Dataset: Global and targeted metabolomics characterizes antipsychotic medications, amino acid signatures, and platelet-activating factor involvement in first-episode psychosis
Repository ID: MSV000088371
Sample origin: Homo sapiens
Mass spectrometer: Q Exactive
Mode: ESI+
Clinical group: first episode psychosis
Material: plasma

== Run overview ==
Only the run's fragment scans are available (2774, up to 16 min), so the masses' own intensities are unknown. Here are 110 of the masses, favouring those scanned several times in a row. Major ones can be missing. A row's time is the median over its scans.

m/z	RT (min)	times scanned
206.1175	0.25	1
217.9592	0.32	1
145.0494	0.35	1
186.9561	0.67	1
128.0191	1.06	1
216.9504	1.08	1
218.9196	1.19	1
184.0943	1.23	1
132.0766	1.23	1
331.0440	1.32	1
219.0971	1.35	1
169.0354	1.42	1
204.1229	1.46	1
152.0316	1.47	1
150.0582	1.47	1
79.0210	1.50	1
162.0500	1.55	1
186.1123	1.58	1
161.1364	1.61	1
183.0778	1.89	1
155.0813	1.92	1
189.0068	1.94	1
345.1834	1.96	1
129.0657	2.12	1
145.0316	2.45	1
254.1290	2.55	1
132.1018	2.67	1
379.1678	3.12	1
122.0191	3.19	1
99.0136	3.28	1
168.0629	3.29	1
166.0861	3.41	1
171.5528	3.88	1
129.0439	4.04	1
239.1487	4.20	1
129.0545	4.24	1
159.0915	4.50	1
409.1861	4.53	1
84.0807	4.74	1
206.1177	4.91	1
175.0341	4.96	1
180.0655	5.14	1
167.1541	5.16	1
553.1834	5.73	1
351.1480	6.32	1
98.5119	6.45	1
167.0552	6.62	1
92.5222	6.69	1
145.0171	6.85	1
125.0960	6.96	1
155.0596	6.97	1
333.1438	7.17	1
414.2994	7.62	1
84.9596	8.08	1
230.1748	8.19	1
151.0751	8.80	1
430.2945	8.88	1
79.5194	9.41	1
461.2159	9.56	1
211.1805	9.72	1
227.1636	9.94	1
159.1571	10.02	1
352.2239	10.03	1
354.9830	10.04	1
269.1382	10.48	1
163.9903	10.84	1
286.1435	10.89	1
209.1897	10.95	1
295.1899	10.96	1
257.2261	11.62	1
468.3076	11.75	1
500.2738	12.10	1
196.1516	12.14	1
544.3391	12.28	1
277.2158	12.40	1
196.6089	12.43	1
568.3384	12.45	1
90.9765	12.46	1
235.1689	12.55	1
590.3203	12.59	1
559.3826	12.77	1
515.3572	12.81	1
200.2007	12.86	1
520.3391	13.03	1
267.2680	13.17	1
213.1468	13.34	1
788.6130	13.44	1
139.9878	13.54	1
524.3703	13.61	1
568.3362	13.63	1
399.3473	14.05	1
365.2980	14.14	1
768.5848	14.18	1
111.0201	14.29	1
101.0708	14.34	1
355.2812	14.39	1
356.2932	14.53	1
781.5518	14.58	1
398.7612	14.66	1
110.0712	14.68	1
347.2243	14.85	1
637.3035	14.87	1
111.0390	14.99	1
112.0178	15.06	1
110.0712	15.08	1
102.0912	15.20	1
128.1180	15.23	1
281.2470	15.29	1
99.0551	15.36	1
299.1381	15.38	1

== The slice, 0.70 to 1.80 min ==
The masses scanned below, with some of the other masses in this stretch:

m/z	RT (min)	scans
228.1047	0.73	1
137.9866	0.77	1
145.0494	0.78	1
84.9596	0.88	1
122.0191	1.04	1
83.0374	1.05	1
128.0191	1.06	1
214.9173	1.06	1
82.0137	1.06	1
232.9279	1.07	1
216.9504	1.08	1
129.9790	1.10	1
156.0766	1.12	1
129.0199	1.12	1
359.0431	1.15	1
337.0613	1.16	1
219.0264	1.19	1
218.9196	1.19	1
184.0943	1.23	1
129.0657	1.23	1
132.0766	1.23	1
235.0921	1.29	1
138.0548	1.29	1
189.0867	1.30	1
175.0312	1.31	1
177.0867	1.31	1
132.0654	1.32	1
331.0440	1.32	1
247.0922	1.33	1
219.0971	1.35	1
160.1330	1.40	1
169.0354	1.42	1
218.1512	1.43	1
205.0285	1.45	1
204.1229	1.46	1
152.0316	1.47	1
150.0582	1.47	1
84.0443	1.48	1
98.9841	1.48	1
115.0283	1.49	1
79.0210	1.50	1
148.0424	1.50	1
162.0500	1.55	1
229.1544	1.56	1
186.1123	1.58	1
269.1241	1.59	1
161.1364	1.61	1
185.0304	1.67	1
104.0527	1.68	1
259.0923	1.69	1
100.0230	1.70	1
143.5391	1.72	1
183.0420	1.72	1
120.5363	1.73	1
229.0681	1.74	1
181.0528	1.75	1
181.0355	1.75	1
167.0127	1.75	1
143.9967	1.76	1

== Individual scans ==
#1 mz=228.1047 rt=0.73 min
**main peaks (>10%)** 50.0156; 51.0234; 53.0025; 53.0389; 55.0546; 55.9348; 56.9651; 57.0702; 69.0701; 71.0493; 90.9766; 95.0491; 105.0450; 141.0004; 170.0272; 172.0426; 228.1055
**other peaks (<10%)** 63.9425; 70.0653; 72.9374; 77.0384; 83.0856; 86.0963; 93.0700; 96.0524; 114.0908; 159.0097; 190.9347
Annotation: Ion formula probably C11H18NO2S+. (p = 0.57).
Fragment ions:
m/z 228.1055 precursor
m/z 172.0426 C7H10NO2S+
m/z 170.0272 C7H8NO2S+
m/z 141.0004 C6H5O2S+
m/z 95.0491 C6H7O+
m/z 93.0700 C7H9+
m/z 86.0963 C5H12N+
m/z 83.0856 C6H11+
m/z 77.0384 C6H5+
m/z 71.0493 C4H7O+
m/z 70.0653 C4H8N+
m/z 69.0701 C5H9+
m/z 57.0702 C4H9+
m/z 55.0546 C4H7+
m/z 53.0389 C4H5+
m/z 53.0025 C3HO+
m/z 51.0234 C4H3+
m/z 50.0156 C4H2+•

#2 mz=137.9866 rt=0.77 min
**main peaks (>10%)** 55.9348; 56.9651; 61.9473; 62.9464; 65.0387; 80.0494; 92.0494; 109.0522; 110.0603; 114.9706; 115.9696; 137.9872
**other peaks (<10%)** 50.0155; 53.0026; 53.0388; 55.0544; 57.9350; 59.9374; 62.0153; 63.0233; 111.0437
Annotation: Formula: undetermined. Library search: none.

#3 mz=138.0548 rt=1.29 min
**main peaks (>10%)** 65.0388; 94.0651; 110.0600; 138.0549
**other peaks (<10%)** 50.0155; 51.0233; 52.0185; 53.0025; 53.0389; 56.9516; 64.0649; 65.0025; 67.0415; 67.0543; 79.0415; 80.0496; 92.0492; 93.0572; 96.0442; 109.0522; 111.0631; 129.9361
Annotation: Ion formula C7H8NO2+; adduct and structure open. (p = 1.00).
Fragment ions:
m/z 138.0549 precursor
m/z 110.0600 C6H8NO+
m/z 109.0522 C6H7NO+•
m/z 96.0442 C5H6NO+
m/z 94.0651 C6H8N+
m/z 93.0572 C6H7N+•
m/z 92.0492 C6H6N+
m/z 80.0496 C5H6N+
m/z 79.0415 C5H5N+•
m/z 67.0543 C5H7+
m/z 65.0388 C5H5+
m/z 65.0025 C4HO+
m/z 53.0389 C4H5+
m/z 53.0025 C3HO+
m/z 51.0233 C4H3+
m/z 50.0155 C4H2+•

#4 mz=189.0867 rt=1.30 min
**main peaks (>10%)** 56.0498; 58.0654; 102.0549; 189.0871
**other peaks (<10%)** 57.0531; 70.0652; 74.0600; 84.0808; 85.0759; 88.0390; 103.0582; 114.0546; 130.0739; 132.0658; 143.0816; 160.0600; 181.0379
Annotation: Ion formula C7H13N2O4+; adduct and structure open. (p = 1.00).
Fragment ions:
m/z 189.0871 precursor
m/z 143.0816 C6H11N2O2+
m/z 102.0549 C4H8NO2+
m/z 74.0600 C3H8NO+
m/z 70.0652 C4H8N+
m/z 58.0654 C3H8N+
m/z 56.0498 C3H6N+

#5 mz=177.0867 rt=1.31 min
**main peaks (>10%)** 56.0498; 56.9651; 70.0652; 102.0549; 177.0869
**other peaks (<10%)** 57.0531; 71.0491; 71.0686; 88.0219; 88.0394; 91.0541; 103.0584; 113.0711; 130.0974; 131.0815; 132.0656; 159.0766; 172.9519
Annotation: Likely formula C6H12N2O4 ([M+H]+, ion C6H13N2O4+). (p = 1.00).
Chance of each structure for C6H12N2O4 [M+H]+:
Ethylenediaminediacetic acid, O=C(O)CNCCNCC(=O)O (49%)
2-amino-3-(carboxymethylamino)butanoic acid, CC(NCC(=O)O)C(N)C(=O)O (5%)
2-amino-4-(carboxymethylamino)butanoic acid, NC(CCNCC(=O)O)C(=O)O (in silico) (3%)
something else (43%)
Fragment ions:
m/z 177.0869 precursor
m/z 159.0766 C6H11N2O3+
m/z 131.0815 C5H11N2O2+
m/z 102.0549 C4H8NO2+
m/z 70.0652 C4H8N+
m/z 56.0498 C3H6N+

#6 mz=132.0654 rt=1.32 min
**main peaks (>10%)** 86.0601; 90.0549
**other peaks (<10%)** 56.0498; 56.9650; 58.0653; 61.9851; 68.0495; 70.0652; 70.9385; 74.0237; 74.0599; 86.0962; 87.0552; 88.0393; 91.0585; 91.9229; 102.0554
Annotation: Ion formula C5H10NO3+; adduct and structure open. Possibly formed in the source. (p = 1.00).
Fragment ions:
m/z 90.0549 C3H8NO2+
m/z 86.0601 C4H8NO+
m/z 74.0599 C3H8NO+
m/z 70.0652 C4H8N+
m/z 58.0653 C3H8N+
m/z 56.0498 C3H6N+

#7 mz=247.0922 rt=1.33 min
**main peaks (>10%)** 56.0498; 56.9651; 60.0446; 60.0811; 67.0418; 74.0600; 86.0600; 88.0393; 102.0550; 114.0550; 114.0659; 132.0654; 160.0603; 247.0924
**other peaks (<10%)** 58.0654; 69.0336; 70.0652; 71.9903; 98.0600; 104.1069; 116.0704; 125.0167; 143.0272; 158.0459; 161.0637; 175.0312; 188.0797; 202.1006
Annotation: Ion formula C9H15N2O6+; adduct and structure open. (p = 1.00).
Chance of each structure:
O=C(O)CN(CO)CCN(CC(=O)O)CC(=O)O as [M+H-H2O]+ (17%)
C=[N+](CCN(CC(=O)O)CC(=O)O)CC(=O)O as [M]+ (6%)
something else (77%)
Fragment ions:
m/z 247.0924 precursor
m/z 160.0603 C6H10NO4+
m/z 132.0654 C5H10NO3+
m/z 116.0704 C5H10NO2+
m/z 114.0550 C5H8NO2+
m/z 102.0550 C4H8NO2+
m/z 88.0393 C3H6NO2+
m/z 86.0600 C4H8NO+
m/z 74.0600 C3H8NO+
m/z 70.0652 C4H8N+
m/z 69.0336 C4H5O+
m/z 60.0811 C3H10N+
m/z 60.0446 C2H6NO+
m/z 58.0654 C3H8N+
m/z 56.0498 C3H6N+

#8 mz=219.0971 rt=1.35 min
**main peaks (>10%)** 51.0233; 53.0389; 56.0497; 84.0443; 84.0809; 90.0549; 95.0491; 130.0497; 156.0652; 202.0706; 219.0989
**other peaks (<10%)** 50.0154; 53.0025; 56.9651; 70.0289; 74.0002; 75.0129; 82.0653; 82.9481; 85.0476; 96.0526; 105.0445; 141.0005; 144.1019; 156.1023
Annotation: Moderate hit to Gamma-Glutamylalanine, O=C(O)C(N)CCC(=O)NC(C)C(=O)O; C8H14N2O5 as [M+H]+. The formula is firmer than the structure.
Fragment ions:
m/z 219.0989 precursor
m/z 202.0706 C8H12NO5+
m/z 156.0652 C7H10NO3+
m/z 130.0497 C5H8NO3+
m/z 90.0549 C3H8NO2+
m/z 84.0809 C5H10N+
m/z 84.0443 C4H6NO+
m/z 82.0653 C5H8N+
m/z 70.0289 C3H4NO+
m/z 56.0497 C3H6N+

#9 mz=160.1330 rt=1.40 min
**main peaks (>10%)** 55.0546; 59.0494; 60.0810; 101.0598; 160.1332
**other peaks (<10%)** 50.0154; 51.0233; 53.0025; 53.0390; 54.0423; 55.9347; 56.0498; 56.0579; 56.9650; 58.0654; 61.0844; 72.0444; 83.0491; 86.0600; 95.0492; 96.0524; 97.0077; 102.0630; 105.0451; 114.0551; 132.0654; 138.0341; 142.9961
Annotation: Ion formula C8H18NO2+; adduct and structure open. (p = 1.00).
Fragment ions:
m/z 160.1332 precursor
m/z 101.0598 C5H9O2+
m/z 83.0491 C5H7O+
m/z 60.0810 C3H10N+
m/z 59.0494 C3H7O+
m/z 58.0654 C3H8N+
m/z 56.0498 C3H6N+
m/z 55.0546 C4H7+
m/z 53.0390 C4H5+
m/z 51.0233 C4H3+

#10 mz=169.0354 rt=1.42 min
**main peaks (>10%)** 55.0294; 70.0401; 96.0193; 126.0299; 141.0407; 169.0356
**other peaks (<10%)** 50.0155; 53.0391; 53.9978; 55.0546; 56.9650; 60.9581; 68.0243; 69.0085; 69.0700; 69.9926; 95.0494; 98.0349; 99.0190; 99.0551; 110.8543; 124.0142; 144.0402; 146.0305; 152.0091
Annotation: Formula C5H4N4O3, ion [M+H]+. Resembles Uric acid (O=c1[nH]c(=O)[nH]c2[nH]c(=O)[nH]c12) but not peak for peak; possibly an isomer.
Fragment ions:
m/z 169.0356 precursor
m/z 141.0407 C4H5N4O2+
m/z 126.0299 C4H4N3O2+
m/z 124.0142 C4H2N3O2+
m/z 99.0190 C3H3N2O2+
m/z 98.0349 C3H4N3O+
m/z 96.0193 C3H2N3O+
m/z 69.9926 C2NO2+
m/z 69.0085 C2HN2O+
m/z 55.0294 C2H3N2+

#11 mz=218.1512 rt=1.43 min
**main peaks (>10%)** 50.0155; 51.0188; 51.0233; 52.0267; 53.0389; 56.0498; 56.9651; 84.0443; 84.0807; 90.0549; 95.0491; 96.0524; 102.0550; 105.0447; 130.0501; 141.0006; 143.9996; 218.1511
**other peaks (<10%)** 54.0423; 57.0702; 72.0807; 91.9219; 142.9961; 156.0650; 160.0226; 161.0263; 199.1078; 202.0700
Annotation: Ion formula C12H21NNaO+; adduct and structure open. Another ion of the same compound would help confirm this. (p = 0.96).
Fragment ions:
m/z 218.1511 precursor
m/z 95.0491 C6H7O+
m/z 84.0807 C5H10N+
m/z 84.0443 C4H6NO+
m/z 72.0807 C4H10N+
m/z 57.0702 C4H9+
m/z 56.0498 C3H6N+
m/z 53.0389 C4H5+
m/z 51.0233 C4H3+
m/z 50.0155 C4H2+•

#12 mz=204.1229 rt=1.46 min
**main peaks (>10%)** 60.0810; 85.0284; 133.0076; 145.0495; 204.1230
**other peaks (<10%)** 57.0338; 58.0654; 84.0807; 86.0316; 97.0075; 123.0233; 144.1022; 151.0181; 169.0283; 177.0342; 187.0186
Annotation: Ion formula C9H18NO4+; adduct and structure open. (p = 1.00).
Fragment ions:
m/z 204.1230 precursor
m/z 145.0495 C6H9O4+
m/z 85.0284 C4H5O2+
m/z 60.0810 C3H10N+
m/z 58.0654 C3H8N+
m/z 57.0338 C3H5O+

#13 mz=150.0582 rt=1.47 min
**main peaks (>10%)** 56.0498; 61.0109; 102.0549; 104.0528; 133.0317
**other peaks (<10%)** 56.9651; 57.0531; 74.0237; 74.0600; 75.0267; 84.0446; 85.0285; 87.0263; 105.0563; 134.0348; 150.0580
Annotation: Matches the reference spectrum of Methionine. Formula C5H11NO2S, ion [M+H]+, structure CSCCC(N)C(=O)O. A positional isomer or stereoisomer could give the same spectrum.
Fragment ions:
m/z 150.0580 precursor
m/z 133.0317 C5H9O2S+
m/z 104.0528 C4H10NS+
m/z 102.0549 C4H8NO2+
m/z 87.0263 C4H7S+
m/z 85.0285 C4H5O2+
m/z 84.0446 C4H6NO+
m/z 74.0600 C3H8NO+
m/z 74.0237 C2H4NO2+
m/z 61.0109 C2H5S+
m/z 56.0498 C3H6N+

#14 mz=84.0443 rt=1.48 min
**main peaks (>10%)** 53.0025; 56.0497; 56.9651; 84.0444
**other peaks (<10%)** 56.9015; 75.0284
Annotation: Likely formula C4H5NO ([M+H]+, ion C4H6NO+). (p = 0.91).
Chance of each structure for C4H5NO [M+H]+:
allyl isocyanate, C=CCN=C=O (12%)
something else (88%)
Fragment ions:
m/z 84.0444 precursor
m/z 56.0497 C3H6N+
m/z 53.0025 C3HO+

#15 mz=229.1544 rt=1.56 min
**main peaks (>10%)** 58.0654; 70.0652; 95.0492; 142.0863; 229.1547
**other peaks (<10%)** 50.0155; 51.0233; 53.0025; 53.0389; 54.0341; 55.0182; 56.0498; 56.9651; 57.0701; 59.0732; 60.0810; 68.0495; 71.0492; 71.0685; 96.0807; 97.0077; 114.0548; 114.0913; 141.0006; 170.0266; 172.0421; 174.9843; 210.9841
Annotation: Ion formula C11H21N2O3+; adduct and structure open. (p = 1.00).
Fragment ions:
m/z 229.1547 precursor
m/z 142.0863 C7H12NO2+
m/z 114.0913 C6H12NO+
m/z 114.0548 C5H8NO2+
m/z 96.0807 C6H10N+
m/z 95.0492 C6H7O+
m/z 70.0652 C4H8N+
m/z 68.0495 C4H6N+
m/z 60.0810 C3H10N+
m/z 58.0654 C3H8N+
m/z 53.0389 C4H5+
m/z 51.0233 C4H3+

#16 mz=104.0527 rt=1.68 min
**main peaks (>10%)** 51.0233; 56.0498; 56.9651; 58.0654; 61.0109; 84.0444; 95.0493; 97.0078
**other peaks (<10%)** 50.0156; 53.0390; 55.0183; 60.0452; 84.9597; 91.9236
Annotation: Likely formula C4H9NS ([M+H]+, ion C4H10NS+). (p = 0.89).
Chance of each structure for C4H9NS [M+H]+:
CSCCC=N (in silico) (15%)
1-(methylsulfanylmethyl)aziridine, CSCN1CC1 (8%)
N-(methylsulfanylmethyl)ethenamine, C=CNCSC (7%)
something else (70%)
Fragment ions:
m/z 61.0109 C2H5S+
m/z 58.0654 C3H8N+
m/z 56.0498 C3H6N+
m/z 53.0390 C4H5+
m/z 51.0233 C4H3+

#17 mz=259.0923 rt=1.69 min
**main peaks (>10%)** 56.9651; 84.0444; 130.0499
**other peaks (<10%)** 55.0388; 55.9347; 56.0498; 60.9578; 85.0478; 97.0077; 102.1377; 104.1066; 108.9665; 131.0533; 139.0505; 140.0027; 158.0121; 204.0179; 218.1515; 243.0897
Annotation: Ion formula C10H15N2O6+; adduct and structure open. (p = 1.00).
Fragment ions:
m/z 130.0499 C5H8NO3+
m/z 84.0444 C4H6NO+
m/z 56.0498 C3H6N+

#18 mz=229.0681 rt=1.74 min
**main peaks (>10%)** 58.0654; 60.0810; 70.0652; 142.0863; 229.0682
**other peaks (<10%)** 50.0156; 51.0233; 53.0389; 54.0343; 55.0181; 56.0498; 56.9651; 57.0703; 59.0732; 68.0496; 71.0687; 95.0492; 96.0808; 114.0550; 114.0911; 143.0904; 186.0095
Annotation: By mass alone: 70.0652 C4H8N+, 58.0654 C3H8N+. Formula: undetermined. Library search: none.

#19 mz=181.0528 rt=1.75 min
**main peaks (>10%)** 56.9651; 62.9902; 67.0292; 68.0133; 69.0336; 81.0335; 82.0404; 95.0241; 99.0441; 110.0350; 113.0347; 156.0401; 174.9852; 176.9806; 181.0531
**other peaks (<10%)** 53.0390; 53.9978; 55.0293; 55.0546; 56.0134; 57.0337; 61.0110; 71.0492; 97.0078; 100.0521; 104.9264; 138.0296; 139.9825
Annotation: Ion formula probably C6H13O4S+. The call may need more than this one scan.

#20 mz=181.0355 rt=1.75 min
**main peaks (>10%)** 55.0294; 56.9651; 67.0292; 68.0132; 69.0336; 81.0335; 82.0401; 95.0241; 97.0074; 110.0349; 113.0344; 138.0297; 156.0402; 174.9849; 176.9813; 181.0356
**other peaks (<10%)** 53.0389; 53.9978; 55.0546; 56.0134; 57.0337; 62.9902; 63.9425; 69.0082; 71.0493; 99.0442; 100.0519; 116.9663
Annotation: Likely formula C6H4N4O3 ([M+H]+, ion C6H5N4O3+). (p = 0.82).
Chance of each structure for C6H4N4O3 [M+H]+:
Violapterin, Oc1cnc2c(O)nc(O)nc2n1 (24%)
O=c1cnc2[nH]c(=O)[nH]c(=O)c2[nH]1 (6%)
3-methylpurine-2,6,8-trione, Cn1c(=O)[nH]c(=O)c2c1=NC(=O)N=2 (3%)
something else (67%)
Fragment ions:
m/z 181.0356 precursor
m/z 138.0297 C5H4N3O2+
m/z 113.0344 C4H5N2O2+
m/z 110.0349 C4H4N3O+
m/z 95.0241 C4H3N2O+
m/z 82.0401 C3H4N3+
m/z 69.0336 C4H5O+
m/z 69.0082 C2HN2O+
m/z 68.0132 C3H2NO+
m/z 67.0292 C3H3N2+
m/z 57.0337 C3H5O+
m/z 56.0134 C2H2NO+
m/z 55.0294 C2H3N2+
m/z 53.9978 C2NO+
m/z 53.0389 C4H5+

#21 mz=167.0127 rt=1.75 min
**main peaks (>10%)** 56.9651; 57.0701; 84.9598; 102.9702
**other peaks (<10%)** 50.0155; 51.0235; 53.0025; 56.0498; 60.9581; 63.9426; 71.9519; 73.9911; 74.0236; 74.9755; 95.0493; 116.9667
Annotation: Likely inorganic or metal-containing ion. (p = 0.80)

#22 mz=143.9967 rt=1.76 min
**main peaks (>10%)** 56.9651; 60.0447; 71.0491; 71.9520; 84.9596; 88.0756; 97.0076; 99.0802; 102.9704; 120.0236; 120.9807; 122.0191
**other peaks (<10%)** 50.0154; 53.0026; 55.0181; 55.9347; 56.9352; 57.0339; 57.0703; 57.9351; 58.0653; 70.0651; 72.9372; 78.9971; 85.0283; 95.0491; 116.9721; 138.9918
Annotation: Formula: undetermined. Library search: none.

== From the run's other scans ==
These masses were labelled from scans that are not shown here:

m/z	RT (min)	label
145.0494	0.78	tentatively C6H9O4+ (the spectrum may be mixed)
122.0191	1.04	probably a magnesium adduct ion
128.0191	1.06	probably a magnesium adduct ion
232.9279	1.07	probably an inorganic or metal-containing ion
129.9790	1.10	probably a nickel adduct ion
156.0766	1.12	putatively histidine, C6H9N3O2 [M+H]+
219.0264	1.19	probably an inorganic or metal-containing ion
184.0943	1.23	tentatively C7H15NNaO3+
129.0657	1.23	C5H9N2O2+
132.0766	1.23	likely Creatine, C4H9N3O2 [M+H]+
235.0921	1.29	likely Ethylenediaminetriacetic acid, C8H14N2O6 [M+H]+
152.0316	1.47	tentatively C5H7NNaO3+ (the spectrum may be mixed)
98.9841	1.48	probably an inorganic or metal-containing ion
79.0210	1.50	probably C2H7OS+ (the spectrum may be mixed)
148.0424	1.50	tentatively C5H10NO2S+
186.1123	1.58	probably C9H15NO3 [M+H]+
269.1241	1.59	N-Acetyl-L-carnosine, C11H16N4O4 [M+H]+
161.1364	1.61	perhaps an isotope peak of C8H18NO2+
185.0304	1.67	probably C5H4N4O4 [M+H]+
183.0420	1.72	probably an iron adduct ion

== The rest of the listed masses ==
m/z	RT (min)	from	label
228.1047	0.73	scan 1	tentatively C11H18NO2S+
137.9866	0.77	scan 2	unknown
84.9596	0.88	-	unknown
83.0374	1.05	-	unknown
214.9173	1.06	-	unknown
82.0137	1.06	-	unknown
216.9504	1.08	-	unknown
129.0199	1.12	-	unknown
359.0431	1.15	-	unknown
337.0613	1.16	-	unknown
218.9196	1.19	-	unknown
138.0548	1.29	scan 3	C7H8NO2+
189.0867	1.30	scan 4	C7H13N2O4+
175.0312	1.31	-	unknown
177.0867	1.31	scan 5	probably C6H12N2O4 [M+H]+
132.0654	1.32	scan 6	C5H10NO3+
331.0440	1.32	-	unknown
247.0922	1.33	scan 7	C9H15N2O6+
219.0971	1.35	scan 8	tentatively Gamma-Glutamylalanine or an isomer, C8H14N2O5 [M+H]+
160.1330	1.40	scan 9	C8H18NO2+
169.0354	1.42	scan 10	tentatively Uric acid or an isomer, C5H4N4O3 [M+H]+
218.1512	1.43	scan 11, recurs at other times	probably C12H21NNaO+ (perhaps background, or a peak's tail)
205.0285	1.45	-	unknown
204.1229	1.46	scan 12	C9H18NO4+
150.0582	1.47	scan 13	putatively Methionine, C5H11NO2S [M+H]+
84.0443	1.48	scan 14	probably C4H5NO [M+H]+
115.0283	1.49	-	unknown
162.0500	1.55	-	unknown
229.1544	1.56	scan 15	C11H21N2O3+
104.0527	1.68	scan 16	probably C4H9NS [M+H]+
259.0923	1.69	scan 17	C10H15N2O6+
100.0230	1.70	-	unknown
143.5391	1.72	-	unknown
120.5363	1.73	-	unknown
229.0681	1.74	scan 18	unknown
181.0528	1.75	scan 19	tentatively C6H13O4S+
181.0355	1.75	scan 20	probably C6H4N4O3 [M+H]+
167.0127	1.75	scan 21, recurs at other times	probably an inorganic or metal-containing ion (perhaps background, or a peak's tail)
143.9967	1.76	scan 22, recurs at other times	unknown (perhaps background, or a peak's tail)